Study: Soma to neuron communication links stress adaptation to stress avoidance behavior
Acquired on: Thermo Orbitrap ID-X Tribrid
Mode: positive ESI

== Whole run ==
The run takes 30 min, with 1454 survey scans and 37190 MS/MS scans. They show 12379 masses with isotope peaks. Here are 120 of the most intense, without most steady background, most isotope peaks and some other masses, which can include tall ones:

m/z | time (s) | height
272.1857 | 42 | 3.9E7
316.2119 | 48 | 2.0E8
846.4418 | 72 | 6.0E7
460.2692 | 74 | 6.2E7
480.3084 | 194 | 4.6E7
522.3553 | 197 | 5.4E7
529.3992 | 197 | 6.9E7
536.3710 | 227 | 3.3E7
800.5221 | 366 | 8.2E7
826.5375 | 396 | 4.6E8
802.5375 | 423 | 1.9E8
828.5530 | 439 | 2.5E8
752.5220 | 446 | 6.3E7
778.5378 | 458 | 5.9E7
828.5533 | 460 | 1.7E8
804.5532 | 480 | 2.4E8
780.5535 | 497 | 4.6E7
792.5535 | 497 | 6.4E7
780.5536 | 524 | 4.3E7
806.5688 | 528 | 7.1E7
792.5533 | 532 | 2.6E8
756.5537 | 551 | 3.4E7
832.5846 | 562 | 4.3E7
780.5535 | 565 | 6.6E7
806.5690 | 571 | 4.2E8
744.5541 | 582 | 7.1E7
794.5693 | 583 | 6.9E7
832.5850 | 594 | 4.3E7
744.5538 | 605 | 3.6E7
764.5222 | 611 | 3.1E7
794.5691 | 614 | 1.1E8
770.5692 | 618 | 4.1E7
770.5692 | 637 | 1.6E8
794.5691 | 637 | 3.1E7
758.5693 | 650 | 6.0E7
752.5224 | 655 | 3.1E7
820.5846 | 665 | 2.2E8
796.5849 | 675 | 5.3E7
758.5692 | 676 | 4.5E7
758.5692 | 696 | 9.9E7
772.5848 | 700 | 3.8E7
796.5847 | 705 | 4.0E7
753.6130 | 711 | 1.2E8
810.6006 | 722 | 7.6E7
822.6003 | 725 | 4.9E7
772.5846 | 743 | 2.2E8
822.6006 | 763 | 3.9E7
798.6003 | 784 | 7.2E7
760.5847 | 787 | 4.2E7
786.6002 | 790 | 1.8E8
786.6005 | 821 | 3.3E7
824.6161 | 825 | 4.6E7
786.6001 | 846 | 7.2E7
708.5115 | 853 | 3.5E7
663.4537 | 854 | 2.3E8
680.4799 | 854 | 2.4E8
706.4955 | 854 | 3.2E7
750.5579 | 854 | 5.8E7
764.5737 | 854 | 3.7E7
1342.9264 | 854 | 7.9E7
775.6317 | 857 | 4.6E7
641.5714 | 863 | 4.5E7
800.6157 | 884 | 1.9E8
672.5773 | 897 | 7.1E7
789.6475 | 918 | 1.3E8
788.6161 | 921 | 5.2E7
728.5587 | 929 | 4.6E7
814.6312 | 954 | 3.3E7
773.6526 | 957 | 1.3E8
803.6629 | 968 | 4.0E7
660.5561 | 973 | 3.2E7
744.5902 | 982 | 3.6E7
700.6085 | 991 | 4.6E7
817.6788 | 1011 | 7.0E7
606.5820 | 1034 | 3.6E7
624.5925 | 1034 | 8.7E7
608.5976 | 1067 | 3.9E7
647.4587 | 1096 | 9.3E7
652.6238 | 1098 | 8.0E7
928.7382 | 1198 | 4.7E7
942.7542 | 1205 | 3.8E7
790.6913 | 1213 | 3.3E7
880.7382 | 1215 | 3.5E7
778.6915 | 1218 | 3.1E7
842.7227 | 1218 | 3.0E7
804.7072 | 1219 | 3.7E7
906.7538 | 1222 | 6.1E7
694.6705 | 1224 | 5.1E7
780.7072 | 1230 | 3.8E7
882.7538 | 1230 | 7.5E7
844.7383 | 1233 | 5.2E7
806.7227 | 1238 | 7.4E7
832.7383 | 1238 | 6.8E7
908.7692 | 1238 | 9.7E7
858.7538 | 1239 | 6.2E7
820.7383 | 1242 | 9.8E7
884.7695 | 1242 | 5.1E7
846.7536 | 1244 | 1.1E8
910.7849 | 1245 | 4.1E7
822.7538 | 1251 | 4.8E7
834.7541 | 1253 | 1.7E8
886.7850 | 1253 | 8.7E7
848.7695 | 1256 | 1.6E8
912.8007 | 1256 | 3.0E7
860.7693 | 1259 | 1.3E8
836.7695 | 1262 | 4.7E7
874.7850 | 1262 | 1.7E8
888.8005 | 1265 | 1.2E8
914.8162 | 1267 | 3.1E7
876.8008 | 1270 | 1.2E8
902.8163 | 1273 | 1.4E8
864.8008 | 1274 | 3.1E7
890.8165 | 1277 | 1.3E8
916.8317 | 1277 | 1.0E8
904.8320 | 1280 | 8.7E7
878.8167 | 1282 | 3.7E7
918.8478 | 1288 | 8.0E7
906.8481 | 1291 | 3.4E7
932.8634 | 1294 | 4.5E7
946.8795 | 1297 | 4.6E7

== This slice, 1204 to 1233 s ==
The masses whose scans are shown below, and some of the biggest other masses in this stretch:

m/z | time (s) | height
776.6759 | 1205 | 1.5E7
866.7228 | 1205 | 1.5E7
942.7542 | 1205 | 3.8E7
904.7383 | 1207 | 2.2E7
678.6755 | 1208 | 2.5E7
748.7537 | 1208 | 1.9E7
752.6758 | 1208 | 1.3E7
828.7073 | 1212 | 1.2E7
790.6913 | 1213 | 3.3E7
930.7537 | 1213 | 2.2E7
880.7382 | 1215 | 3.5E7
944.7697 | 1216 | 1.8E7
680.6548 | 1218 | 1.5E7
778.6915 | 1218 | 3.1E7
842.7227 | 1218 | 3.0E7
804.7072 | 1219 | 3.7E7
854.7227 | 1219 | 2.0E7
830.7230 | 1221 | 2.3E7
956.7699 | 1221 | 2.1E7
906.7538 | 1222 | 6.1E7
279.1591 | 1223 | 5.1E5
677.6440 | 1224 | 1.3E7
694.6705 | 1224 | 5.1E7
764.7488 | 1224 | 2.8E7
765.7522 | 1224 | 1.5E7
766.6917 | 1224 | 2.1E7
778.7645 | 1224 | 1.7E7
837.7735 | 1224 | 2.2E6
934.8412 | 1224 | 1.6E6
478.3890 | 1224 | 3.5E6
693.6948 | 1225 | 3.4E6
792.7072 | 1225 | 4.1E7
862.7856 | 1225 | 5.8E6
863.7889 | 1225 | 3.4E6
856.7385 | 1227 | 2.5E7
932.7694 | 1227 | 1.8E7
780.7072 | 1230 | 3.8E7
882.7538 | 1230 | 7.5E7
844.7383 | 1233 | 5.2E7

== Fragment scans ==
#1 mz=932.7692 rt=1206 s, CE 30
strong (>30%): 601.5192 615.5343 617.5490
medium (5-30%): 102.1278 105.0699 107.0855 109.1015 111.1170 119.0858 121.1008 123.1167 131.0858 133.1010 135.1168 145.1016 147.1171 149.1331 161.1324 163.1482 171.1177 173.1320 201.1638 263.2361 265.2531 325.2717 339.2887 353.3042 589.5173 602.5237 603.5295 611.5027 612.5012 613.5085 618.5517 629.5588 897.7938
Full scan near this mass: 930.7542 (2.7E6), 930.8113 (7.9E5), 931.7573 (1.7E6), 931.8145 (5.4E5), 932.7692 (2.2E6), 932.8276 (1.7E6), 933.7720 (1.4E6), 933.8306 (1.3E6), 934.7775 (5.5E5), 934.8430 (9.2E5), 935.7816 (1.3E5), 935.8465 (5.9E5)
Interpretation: Ion formula probably C60H102NO6+.
Fragment ions:
- m/z 617.5490 C40H73O4+
- m/z 615.5343 C40H71O4+
- m/z 611.5027 C40H67O4+
- m/z 601.5192 C39H69O4+
- m/z 589.5173 C38H69O4+
- m/z 353.3042 C22H41O3+
- m/z 339.2887 C21H39O3+
- m/z 263.2361 C18H31O+
- m/z 201.1638 C15H21+
- m/z 173.1320 C13H17+
- m/z 163.1482 C12H19+
- m/z 161.1324 C12H17+
- m/z 149.1331 C11H17+
- m/z 147.1171 C11H15+
- m/z 145.1016 C11H13+
- m/z 135.1168 C10H15+
- m/z 133.1010 C10H13+
- m/z 131.0858 C10H11+
- m/z 123.1167 C9H15+
- m/z 121.1008 C9H13+
- m/z 119.0858 C9H11+
- m/z 111.1170 C8H15+
- m/z 109.1015 C8H13+
- m/z 107.0855 C8H11+
- m/z 105.0699 C8H9+

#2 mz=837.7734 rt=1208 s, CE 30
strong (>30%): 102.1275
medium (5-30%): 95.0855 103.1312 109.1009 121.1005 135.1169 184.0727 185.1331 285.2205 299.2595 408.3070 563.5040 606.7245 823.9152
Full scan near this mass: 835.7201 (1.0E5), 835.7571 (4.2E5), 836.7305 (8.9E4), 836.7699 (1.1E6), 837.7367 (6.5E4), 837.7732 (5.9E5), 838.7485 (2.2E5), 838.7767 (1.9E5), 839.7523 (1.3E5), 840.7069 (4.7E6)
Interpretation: Ion formula probably C52H102NO6+. The selected precursor is its M+1 isotope peak.

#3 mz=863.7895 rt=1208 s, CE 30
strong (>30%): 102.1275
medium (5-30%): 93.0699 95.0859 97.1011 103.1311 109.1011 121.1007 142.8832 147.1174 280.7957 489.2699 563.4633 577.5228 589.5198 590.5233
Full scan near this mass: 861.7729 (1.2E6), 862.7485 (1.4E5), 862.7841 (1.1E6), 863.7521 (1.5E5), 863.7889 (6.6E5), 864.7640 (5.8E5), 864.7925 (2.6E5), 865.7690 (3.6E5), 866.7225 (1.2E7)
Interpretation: Ion formula probably C54H104NO6+. Class: Glycerolipids. The selected precursor is its M+1 isotope peak.

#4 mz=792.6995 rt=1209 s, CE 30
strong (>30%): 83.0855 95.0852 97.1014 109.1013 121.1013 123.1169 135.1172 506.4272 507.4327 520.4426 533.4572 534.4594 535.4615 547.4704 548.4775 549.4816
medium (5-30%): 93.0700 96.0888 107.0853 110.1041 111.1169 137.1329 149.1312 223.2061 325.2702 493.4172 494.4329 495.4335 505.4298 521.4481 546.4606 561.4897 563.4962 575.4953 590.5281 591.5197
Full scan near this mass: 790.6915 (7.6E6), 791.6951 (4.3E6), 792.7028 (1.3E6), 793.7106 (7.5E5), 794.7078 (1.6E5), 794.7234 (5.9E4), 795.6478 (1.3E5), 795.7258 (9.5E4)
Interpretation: Ion formula probably C49H92NO6+. The selected precursor is its M+2 isotope peak.

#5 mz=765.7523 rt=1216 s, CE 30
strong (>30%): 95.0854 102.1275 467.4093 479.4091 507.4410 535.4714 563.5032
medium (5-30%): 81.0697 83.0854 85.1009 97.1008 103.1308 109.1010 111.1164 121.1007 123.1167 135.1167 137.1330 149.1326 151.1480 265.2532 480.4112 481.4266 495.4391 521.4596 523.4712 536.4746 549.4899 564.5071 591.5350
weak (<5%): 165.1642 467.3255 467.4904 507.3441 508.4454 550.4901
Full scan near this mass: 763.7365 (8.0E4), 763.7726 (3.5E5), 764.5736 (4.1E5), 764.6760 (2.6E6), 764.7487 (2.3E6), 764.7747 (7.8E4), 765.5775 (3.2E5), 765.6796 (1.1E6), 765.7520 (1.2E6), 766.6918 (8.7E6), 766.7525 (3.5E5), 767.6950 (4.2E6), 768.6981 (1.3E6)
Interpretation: Small ions: 151.1480 C11H19+, 149.1326 C11H17+, 135.1167 C10H15+, 123.1167 C9H15+, 121.1007 C9H13+, 111.1164 C8H15+, 109.1010 C8H13+, 102.1275 C6H16N+, 97.1008 C7H13+, 95.0854 C7H11+, 85.1009 C6H13+, 83.0854 C6H11+, 81.0697 C6H9+. The spectrum may be mixed.

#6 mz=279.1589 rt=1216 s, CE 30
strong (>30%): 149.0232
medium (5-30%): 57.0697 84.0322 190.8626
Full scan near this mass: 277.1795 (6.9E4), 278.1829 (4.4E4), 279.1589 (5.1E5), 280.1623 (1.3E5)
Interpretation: Ion C16H23O4+, likely [M+H]+ of C16H22O4; structure open. Class: Benzene and substituted derivatives.
Fragment ions:
- m/z 149.0232 C8H5O3+
- m/z 57.0697 C4H9+

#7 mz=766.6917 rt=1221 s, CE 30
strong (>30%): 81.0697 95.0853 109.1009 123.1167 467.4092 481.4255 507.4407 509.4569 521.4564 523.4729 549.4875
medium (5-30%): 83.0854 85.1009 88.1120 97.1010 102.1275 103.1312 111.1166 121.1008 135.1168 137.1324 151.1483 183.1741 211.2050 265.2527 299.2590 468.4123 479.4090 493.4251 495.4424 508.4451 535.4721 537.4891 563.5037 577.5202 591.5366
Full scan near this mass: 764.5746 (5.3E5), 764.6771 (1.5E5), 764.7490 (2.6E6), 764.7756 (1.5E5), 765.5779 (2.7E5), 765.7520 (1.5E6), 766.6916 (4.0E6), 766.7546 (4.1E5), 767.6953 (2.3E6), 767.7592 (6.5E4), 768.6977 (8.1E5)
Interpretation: Ion formula C47H92NO6+; adduct and structure open. Class: Glycerolipids.
Fragment ions:
- m/z 563.5037 C36H67O4+
- m/z 549.4875 C35H65O4+
- m/z 535.4721 C34H63O4+
- m/z 521.4564 C33H61O4+
- m/z 509.4569 C32H61O4+
- m/z 507.4407 C32H59O4+
- m/z 493.4251 C31H57O4+
- m/z 481.4255 C30H57O4+
- m/z 479.4090 C30H55O4+
- m/z 467.4092 C29H55O4+
- m/z 265.2527 C18H33O+
- m/z 211.2050 C14H27O+
- m/z 183.1741 C12H23O+
- m/z 151.1483 C11H19+
- m/z 137.1324 C10H17+
- m/z 135.1168 C10H15+
- m/z 123.1167 C9H15+
- m/z 121.1008 C9H13+
- m/z 111.1166 C8H15+
- m/z 109.1009 C8H13+
- m/z 97.1010 C7H13+
- m/z 95.0853 C7H11+
- m/z 85.1009 C6H13+
- m/z 83.0854 C6H11+
- m/z 81.0697 C6H9+

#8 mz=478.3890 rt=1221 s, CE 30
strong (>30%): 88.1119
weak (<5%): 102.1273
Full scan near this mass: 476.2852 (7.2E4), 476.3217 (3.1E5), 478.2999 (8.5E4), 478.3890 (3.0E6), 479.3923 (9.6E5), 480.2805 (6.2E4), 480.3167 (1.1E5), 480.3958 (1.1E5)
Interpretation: Ion formula C29H52NO4+; adduct and structure open.
Fragment ions:
- m/z 88.1119 C5H14N+

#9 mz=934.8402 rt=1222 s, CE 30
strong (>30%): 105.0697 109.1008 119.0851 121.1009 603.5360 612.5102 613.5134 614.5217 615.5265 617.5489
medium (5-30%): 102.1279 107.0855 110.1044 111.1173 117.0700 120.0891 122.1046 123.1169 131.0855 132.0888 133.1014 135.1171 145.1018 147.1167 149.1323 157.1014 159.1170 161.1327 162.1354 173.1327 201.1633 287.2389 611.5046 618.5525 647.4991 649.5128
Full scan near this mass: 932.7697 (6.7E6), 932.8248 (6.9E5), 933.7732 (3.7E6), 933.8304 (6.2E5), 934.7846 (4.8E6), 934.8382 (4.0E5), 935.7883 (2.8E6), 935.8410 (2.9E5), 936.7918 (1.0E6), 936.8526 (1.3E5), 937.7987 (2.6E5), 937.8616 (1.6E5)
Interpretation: Small ions: 173.1327 C13H17+, 159.1170 C12H15+, 149.1323 C11H17+, 147.1167 C11H15+, 133.1014 C10H13+, 131.0855 C10H11+, 123.1169 C9H15+, 121.1009 C9H13+, 119.0851 C9H11+, 117.0700 C9H9+, 109.1008 C8H13+, 107.0855 C8H11+, 105.0697 C8H9+, 102.1279 C6H16N+. The spectrum may be mixed.

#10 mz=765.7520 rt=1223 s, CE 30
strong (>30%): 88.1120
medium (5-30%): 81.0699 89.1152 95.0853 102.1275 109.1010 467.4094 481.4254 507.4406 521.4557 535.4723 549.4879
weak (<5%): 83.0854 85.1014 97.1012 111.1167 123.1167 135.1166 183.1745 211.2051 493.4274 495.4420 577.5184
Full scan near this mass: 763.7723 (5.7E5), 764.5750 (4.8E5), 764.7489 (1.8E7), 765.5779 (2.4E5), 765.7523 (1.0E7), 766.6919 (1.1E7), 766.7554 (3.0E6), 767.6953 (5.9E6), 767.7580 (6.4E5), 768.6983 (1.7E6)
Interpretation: Small ions: 109.1010 C8H13+, 102.1275 C6H16N+, 95.0853 C7H11+, 88.1120 C5H14N+, 81.0699 C6H9+.

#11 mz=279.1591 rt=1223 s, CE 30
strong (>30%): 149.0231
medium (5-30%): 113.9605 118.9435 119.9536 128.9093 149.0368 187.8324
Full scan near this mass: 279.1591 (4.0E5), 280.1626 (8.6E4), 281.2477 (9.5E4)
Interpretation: Ion formula C16H23O4+; adduct and structure open. Class: Benzene and substituted derivatives.
Fragment ions:
- m/z 149.0231 C8H5O3+
Possible structures for C16H22O4 [M+H]+ (probability):
- 0.15 Dibutyl phthalate, CCCCOC(=O)c1ccccc1C(=O)OCCCC
- 0.06 Octyl hydrogen phthalate, CCCCCCCCOC(=O)c1ccccc1C(=O)O
- 0.05 Diisobutyl phthalate, CC(C)COC(=O)c1ccccc1C(=O)OCC(C)C
- 0.74 other

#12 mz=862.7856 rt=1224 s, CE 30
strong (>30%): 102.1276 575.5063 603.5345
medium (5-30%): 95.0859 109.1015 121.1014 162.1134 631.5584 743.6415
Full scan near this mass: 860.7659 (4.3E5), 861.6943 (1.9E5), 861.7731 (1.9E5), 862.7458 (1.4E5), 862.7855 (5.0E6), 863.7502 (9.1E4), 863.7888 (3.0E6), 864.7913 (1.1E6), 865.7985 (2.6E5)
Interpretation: Ion formula C54H104NO6+; adduct and structure open. Class: Glycerolipids.
Fragment ions:
- m/z 603.5345 C39H71O4+
- m/z 121.1014 C9H13+
- m/z 109.1015 C8H13+
- m/z 95.0859 C7H11+

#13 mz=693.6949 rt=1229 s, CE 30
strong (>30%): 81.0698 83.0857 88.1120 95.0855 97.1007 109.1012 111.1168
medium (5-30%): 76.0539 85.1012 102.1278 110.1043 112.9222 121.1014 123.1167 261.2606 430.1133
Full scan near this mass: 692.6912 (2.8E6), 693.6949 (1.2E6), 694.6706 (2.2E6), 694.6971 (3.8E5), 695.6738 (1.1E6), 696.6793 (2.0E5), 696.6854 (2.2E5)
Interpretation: Ion formula probably C45H90NO3+. The selected precursor is its M+1 isotope peak.

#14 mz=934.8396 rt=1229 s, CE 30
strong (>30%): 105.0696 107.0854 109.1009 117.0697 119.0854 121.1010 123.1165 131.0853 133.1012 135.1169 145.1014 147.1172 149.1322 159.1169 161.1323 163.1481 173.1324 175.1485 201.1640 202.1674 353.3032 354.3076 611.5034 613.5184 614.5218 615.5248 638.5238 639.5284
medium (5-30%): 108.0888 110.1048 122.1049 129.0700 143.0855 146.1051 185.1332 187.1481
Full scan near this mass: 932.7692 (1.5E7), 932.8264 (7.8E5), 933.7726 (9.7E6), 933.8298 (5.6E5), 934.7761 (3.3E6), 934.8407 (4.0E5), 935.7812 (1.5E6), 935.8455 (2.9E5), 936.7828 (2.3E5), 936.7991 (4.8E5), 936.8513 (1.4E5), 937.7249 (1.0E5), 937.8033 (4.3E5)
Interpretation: Small ions: 173.1324 C13H17+, 163.1481 C12H19+, 161.1323 C12H17+, 159.1169 C12H15+, 149.1322 C11H17+, 143.0855 C11H11+, 135.1169 C10H15+, 133.1012 C10H13+, 131.0853 C10H11+, 129.0700 C10H9+, 123.1165 C9H15+, 121.1010 C9H13+, 119.0854 C9H11+, 117.0697 C9H9+, 109.1009 C8H13+, 107.0854 C8H11+, 105.0696 C8H9+. The spectrum may be mixed.

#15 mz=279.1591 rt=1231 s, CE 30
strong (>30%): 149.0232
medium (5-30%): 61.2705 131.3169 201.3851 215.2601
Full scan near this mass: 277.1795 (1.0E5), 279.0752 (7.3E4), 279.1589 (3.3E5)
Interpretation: Tentatively Dibutyl phthalate, CCCCOC(=O)c1ccccc1C(=O)OCCCC or a related isomer (C16H22O4, [M+H]+). Class: Benzene and substituted derivatives. A better scan would help confirm this.
Fragment ions:
- m/z 149.0232 C8H5O3+
Possible structures for C16H22O4 [M+H]+ (probability):
- 0.39 Dibutyl phthalate, CCCCOC(=O)c1ccccc1C(=O)OCCCC
- 0.08 Diisobutyl phthalate, CC(C)COC(=O)c1ccccc1C(=O)OCC(C)C
- 0.07 Octyl hydrogen phthalate, CCCCCCCCOC(=O)c1ccccc1C(=O)O
- 0.46 other

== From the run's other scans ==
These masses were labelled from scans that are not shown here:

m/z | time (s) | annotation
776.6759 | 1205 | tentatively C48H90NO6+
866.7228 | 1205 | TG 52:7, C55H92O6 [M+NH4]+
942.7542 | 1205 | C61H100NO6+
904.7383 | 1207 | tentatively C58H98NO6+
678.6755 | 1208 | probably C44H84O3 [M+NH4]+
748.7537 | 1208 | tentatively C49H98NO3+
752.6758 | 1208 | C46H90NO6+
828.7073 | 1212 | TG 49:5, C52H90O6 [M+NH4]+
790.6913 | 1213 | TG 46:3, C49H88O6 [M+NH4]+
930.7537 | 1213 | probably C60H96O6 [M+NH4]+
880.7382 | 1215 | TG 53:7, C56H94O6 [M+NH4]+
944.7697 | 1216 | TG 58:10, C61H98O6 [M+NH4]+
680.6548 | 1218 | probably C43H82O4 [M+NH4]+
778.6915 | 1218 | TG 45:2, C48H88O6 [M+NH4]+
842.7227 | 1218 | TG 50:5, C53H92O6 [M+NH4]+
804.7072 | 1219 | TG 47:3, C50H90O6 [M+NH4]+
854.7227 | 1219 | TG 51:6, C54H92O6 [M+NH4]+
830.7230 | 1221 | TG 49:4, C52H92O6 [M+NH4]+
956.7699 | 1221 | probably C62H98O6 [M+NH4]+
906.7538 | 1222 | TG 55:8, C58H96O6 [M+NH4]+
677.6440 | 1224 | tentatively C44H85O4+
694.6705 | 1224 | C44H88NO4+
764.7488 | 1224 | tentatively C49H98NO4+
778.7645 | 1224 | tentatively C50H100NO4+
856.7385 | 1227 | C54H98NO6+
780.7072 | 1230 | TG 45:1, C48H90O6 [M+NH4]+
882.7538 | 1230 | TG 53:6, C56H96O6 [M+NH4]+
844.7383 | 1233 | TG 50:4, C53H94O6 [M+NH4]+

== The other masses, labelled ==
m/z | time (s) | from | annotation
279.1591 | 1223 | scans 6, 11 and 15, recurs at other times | tentatively Dibutyl phthalate or an isomer, C16H22O4 [M+H]+, usually a lab contaminant (perhaps background, or a peak's tail)
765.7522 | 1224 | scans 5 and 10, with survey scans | probably an isotope peak of 764.7488
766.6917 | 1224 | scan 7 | C47H92NO6+
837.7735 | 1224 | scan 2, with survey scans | probably an isotope peak of 836.7698
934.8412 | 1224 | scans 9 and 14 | no label
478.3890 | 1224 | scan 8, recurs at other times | C29H52NO4+ (perhaps background, or a peak's tail)
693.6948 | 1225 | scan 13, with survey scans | probably an isotope peak of 692.6913
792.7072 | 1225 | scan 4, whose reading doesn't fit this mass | no label
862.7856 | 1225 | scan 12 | C54H104NO6+
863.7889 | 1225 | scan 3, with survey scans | probably an isotope peak of 862.7856
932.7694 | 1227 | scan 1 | tentatively C60H102NO6+